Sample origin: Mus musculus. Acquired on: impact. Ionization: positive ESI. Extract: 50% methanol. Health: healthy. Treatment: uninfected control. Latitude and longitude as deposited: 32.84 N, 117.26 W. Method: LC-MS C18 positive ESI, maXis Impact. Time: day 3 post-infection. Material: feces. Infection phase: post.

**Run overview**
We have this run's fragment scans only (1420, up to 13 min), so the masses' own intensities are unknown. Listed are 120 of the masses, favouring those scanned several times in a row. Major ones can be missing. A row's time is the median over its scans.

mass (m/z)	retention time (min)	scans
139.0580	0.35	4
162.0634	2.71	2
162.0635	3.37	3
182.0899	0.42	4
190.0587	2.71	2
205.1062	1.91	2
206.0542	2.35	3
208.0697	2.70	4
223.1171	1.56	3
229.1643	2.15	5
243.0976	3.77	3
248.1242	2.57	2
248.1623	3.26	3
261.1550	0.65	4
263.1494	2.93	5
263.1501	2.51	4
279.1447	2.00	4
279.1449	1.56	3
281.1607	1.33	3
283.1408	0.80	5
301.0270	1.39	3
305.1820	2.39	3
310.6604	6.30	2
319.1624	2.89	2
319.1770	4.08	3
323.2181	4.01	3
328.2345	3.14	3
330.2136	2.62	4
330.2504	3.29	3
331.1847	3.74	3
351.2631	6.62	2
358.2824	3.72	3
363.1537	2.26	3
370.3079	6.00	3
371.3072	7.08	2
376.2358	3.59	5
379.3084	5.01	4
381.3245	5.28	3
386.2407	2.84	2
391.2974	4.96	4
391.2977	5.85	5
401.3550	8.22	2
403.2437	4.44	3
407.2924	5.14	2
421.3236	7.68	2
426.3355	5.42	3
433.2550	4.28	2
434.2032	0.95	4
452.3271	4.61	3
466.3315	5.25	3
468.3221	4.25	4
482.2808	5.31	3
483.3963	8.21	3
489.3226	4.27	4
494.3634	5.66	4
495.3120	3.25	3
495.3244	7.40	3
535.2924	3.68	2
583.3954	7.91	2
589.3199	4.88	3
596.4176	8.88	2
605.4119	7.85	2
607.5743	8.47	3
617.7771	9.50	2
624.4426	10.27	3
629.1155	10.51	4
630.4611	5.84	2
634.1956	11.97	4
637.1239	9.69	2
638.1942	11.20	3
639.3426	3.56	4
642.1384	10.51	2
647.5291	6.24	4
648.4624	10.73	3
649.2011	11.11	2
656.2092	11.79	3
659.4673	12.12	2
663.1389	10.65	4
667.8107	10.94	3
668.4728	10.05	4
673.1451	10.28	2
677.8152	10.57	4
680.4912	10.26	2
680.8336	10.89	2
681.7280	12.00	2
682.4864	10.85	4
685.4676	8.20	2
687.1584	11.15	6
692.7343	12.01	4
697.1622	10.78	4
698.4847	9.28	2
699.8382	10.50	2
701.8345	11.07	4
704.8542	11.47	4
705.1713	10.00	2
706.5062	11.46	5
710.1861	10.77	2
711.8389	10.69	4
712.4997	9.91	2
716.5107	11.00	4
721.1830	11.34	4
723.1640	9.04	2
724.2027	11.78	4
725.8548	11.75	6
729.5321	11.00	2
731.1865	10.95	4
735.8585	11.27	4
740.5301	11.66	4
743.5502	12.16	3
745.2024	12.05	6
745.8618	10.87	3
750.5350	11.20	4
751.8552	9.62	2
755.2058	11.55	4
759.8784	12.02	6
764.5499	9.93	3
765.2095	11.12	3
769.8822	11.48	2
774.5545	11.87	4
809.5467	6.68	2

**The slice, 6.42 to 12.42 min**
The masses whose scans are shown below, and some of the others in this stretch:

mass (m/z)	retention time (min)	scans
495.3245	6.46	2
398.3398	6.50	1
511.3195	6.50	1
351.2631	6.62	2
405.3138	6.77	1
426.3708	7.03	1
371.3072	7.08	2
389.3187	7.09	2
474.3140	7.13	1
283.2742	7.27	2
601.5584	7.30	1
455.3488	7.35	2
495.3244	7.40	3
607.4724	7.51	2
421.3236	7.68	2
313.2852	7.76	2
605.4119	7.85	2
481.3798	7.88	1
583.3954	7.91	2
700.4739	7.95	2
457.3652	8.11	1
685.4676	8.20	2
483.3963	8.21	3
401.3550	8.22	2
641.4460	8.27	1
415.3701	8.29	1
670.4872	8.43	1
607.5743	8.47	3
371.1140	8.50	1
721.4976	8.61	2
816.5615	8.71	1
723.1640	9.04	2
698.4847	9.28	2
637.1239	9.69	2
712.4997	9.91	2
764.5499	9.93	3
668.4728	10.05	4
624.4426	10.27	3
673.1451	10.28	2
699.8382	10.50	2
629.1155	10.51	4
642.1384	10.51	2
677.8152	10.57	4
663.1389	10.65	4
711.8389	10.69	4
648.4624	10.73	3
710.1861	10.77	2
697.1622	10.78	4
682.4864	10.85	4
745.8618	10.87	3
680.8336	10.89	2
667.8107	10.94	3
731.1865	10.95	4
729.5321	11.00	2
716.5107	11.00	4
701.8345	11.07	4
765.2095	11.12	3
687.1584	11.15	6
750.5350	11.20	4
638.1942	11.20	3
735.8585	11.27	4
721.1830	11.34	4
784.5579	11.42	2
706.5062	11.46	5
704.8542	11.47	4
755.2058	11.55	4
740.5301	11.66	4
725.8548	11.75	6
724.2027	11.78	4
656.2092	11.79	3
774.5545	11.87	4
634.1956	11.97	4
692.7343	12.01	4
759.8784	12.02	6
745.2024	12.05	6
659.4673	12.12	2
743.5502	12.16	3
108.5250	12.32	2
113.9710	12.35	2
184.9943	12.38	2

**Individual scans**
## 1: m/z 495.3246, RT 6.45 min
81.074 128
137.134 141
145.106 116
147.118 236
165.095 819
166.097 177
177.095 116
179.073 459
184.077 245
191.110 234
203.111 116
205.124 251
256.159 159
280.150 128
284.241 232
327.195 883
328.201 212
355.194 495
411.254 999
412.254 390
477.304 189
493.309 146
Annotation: Unassigned.

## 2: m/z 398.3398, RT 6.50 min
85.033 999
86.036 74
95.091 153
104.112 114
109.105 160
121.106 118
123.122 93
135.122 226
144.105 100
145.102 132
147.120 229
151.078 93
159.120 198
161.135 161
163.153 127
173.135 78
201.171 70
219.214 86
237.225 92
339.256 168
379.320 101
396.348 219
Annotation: Unknown.

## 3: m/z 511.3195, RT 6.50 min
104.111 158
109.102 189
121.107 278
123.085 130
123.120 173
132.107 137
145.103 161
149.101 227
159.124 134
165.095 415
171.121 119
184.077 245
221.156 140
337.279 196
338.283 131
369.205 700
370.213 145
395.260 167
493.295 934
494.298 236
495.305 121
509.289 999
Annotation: Not annotated.

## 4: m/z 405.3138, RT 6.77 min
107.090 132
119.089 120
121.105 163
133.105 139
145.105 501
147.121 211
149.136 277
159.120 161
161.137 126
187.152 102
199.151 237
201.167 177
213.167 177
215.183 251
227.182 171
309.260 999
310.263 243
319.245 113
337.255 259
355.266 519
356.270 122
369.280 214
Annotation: Ion formula probably C27H42NaO+. Another ion of the same compound would help confirm this. Some main peaks are unassigned, so the spectrum may be mixed.

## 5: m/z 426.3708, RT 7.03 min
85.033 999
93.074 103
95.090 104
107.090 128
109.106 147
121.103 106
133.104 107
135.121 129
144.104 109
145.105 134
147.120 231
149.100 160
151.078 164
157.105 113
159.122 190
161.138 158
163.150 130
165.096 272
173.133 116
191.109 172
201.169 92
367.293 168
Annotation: Not annotated.

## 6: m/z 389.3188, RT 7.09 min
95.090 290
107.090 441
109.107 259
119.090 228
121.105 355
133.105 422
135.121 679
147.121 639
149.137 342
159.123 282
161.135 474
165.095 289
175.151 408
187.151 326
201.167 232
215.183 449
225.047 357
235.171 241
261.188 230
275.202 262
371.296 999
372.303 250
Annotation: No confident match or formula.

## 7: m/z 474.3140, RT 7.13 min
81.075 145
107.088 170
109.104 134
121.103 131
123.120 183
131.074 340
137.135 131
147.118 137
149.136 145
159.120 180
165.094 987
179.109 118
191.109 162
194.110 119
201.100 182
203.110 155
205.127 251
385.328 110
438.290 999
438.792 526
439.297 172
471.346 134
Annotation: Unknown.

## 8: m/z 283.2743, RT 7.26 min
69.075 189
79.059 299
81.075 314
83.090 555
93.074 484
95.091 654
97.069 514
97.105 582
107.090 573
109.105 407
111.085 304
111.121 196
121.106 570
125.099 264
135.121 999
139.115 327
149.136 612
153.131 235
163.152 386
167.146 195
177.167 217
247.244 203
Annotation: Ion formula probably C17H35N2O+. This spectrum alone may not be enough to confirm it. Some main peaks are unassigned, so the spectrum may be mixed.

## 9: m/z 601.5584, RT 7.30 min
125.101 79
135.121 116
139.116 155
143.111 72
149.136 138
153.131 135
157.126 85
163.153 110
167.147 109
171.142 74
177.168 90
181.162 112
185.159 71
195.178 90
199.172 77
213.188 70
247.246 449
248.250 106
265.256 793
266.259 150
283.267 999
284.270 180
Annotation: Ranked ion formulas (unconfirmed): C40H73O3+, score 0.57. If right, neutral C40H72O3, [M+H]+. Under C40H73O3+: peaks explained: 283.267 C18H35O2+, 265.256 C18H33O+, 247.246 C18H31+, 199.172 C12H23O2+.

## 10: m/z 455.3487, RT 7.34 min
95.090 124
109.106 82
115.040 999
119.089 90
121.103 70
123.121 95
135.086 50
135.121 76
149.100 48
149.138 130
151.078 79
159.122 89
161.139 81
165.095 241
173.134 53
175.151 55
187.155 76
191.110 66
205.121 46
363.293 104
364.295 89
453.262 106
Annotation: No confident match or formula.

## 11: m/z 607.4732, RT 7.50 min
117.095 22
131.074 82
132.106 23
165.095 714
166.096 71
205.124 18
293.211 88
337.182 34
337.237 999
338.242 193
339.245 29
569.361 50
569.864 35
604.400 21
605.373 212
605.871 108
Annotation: Ion formula probably C38H64NaO4+. Another ion of the same compound would help confirm this.

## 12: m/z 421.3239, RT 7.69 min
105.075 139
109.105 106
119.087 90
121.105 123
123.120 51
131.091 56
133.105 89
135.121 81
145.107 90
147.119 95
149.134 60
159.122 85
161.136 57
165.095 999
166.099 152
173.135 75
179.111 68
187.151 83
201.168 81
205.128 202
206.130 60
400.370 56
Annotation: Not annotated.

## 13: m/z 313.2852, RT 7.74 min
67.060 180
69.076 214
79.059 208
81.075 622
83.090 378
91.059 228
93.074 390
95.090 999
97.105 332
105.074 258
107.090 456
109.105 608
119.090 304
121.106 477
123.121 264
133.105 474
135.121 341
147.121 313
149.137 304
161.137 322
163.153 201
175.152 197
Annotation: Ion formula probably C18H37N2O2+. This scan alone may not settle the call. Some main peaks are unassigned, so the spectrum may be mixed.

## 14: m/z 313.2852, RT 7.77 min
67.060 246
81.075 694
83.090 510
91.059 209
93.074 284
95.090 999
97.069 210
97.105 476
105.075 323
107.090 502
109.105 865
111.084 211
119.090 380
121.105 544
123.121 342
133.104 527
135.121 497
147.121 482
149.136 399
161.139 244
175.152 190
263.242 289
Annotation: Ion formula probably C18H37N2O2+. This scan alone may not settle the call. Some main peaks are unassigned, so the spectrum may be mixed.

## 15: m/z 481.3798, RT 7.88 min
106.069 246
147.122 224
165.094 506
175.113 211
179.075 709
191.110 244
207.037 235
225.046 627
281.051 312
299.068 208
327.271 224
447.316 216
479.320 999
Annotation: Likely siloxane background ion. This scan alone may not settle the call. Estimated probability 0.93.

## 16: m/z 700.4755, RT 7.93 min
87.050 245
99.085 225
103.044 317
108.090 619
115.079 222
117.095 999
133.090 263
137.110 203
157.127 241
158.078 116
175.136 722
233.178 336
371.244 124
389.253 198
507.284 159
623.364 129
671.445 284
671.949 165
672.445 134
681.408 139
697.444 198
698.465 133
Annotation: No annotation.

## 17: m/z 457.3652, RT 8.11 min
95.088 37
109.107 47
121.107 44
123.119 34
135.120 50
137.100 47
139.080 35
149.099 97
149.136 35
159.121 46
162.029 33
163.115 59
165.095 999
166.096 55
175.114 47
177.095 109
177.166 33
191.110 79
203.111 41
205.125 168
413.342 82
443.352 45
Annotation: Ion formula probably C30H49O3+. This scan alone may not settle the call. Some main peaks are unassigned, so the spectrum may be mixed.

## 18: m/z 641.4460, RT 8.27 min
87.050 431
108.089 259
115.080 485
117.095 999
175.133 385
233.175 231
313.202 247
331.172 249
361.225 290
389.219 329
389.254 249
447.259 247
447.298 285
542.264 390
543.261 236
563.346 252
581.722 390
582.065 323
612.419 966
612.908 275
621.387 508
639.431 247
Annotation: Unassigned.

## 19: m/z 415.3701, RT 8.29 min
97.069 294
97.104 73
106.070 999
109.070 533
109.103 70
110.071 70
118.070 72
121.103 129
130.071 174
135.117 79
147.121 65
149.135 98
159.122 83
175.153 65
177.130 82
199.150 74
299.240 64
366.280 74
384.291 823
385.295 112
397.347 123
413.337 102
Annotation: Not annotated.

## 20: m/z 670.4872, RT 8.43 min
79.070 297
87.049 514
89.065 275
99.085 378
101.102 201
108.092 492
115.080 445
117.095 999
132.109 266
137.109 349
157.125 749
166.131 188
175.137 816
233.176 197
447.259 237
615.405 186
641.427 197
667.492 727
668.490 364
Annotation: Not annotated.

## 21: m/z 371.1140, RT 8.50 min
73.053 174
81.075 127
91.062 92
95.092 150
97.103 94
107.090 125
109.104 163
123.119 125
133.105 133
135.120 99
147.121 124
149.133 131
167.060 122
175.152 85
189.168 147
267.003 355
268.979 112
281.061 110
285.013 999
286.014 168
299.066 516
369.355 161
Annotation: Unassigned.

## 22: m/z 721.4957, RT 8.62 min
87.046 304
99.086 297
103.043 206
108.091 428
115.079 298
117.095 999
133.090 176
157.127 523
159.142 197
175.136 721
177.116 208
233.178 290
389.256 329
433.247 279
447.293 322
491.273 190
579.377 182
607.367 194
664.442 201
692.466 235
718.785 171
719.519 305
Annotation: No annotation.

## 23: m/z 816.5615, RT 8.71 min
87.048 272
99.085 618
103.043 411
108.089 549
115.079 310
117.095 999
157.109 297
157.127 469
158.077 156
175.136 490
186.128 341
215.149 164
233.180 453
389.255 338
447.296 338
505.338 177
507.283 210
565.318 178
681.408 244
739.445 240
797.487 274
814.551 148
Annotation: Ion formula probably C47H79NO8P+. This scan alone may not settle the call.

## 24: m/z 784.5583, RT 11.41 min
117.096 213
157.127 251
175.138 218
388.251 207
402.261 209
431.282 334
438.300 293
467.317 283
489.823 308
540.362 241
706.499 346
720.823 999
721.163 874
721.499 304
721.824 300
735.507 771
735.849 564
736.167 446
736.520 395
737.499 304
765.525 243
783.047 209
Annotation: Not annotated.

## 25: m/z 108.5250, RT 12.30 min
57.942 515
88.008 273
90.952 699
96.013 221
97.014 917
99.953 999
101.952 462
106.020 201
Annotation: Likely inorganic or metal-containing ion. Estimated probability 0.80.

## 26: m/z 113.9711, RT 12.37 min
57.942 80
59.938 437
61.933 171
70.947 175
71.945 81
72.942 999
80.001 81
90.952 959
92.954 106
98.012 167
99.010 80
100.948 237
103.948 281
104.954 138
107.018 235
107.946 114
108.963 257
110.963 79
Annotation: Likely inorganic or metal-containing ion. Estimated probability 0.80.

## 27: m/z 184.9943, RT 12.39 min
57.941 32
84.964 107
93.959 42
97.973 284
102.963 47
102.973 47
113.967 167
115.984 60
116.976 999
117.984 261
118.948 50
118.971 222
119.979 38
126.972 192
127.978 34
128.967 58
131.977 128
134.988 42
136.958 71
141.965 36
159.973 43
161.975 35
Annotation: Likely inorganic or metal-containing ion. Estimated probability 0.80.

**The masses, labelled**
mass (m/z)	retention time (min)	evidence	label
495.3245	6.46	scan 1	unknown
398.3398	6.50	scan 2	unknown
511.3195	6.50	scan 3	unknown
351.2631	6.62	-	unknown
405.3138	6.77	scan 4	tentatively C27H42NaO+ (the spectrum may be mixed)
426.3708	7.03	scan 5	unknown
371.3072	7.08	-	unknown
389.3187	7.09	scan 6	unknown
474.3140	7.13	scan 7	unknown
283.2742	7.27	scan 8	tentatively C17H35N2O+ (the spectrum may be mixed)
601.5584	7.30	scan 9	unknown
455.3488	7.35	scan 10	unknown
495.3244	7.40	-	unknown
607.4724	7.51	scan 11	tentatively C38H64NaO4+
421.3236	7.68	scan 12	unknown
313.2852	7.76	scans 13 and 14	tentatively C18H37N2O2+ (the spectrum may be mixed)
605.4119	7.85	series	likely a PEG-type polymer or detergent, in a series with steps of C2H4O
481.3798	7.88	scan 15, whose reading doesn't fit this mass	unknown
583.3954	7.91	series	likely a PEG-type polymer or detergent, in a series with steps of C2H4O
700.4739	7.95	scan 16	unknown
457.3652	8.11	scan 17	tentatively C30H49O3+ (the spectrum may be mixed)
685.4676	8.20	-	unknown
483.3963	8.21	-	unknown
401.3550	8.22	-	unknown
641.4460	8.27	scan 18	unknown
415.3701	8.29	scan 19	unknown
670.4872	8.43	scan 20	unknown
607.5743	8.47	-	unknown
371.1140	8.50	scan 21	unknown
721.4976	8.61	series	likely a PEG-type polymer or detergent, in a series with steps of C2H4O
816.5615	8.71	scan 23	tentatively C47H79NO8P+, in a PEG-type series, so probably a contaminant
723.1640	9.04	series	likely a PEG-type polymer or detergent, in a series with steps of C2H4O
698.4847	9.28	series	likely a PEG-type polymer or detergent, in a series with steps of C2H4O
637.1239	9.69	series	likely a PEG-type polymer or detergent, in a series with steps of C2H4O
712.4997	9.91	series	likely a PEG-type polymer or detergent, in a series with steps of C2H4O
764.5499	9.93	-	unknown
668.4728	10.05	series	likely a PEG-type polymer or detergent, in a series with steps of C2H4O
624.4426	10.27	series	likely a PEG-type polymer or detergent, in a series with steps of C2H4O
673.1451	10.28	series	likely a PEG-type polymer or detergent, in a series with steps of C2H4O
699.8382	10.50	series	likely a PEG-type polymer or detergent, in a series with steps of C2H4O
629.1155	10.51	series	likely a PEG-type polymer or detergent, in a series with steps of C2H4O
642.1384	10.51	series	likely a PEG-type polymer or detergent, in a series with steps of C2H4O
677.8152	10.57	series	likely a PEG-type polymer or detergent, in a series with steps of C2H4O
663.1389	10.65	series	likely a PEG-type polymer or detergent, in a series with steps of C2H4O
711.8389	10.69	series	likely a PEG-type polymer or detergent, in a series with steps of C2H4O
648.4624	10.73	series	likely a PEG-type polymer or detergent, in a series with steps of C2H4O
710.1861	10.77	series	likely a PEG-type polymer or detergent, in a series with steps of C2H4O
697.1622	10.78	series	likely a PEG-type polymer or detergent, in a series with steps of C2H4O
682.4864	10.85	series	likely a PEG-type polymer or detergent, in a series with steps of C2H4O
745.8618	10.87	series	likely a PEG-type polymer or detergent, in a series with steps of C2H4O
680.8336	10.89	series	likely a PEG-type polymer or detergent, in a series with steps of C2H4O
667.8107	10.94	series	likely a PEG-type polymer or detergent, in a series with steps of C2H4O
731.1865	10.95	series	likely a PEG-type polymer or detergent, in a series with steps of C2H4O
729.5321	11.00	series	likely a PEG-type polymer or detergent, in a series with steps of C2H4O
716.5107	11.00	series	likely a PEG-type polymer or detergent, in a series with steps of C2H4O
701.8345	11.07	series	likely a PEG-type polymer or detergent, in a series with steps of C2H4O
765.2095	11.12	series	likely a PEG-type polymer or detergent, in a series with steps of C2H4O
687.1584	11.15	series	likely a PEG-type polymer or detergent, in a series with steps of C2H4O
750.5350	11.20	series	likely a PEG-type polymer or detergent, in a series with steps of C2H4O
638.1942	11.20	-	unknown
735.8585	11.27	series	likely a PEG-type polymer or detergent, in a series with steps of C2H4O
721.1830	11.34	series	likely a PEG-type polymer or detergent, in a series with steps of C2H4O
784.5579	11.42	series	likely a PEG-type polymer or detergent, in a series with steps of C2H4O
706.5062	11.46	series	likely a PEG-type polymer or detergent, in a series with steps of C2H4O
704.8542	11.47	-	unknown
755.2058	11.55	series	likely a PEG-type polymer or detergent, in a series with steps of C2H4O
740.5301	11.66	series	likely a PEG-type polymer or detergent, in a series with steps of C2H4O
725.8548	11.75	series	likely a PEG-type polymer or detergent, in a series with steps of C2H4O
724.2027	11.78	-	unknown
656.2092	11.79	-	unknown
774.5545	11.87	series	likely a PEG-type polymer or detergent, in a series with steps of C2H4O
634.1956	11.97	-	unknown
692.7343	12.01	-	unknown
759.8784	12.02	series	likely a PEG-type polymer or detergent, in a series with steps of C2H4O
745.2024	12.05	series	likely a PEG-type polymer or detergent, in a series with steps of C2H4O
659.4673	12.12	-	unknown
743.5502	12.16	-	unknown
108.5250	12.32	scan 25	probably an inorganic or metal-containing ion
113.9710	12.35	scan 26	probably an inorganic or metal-containing ion
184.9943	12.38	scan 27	probably an inorganic or metal-containing ion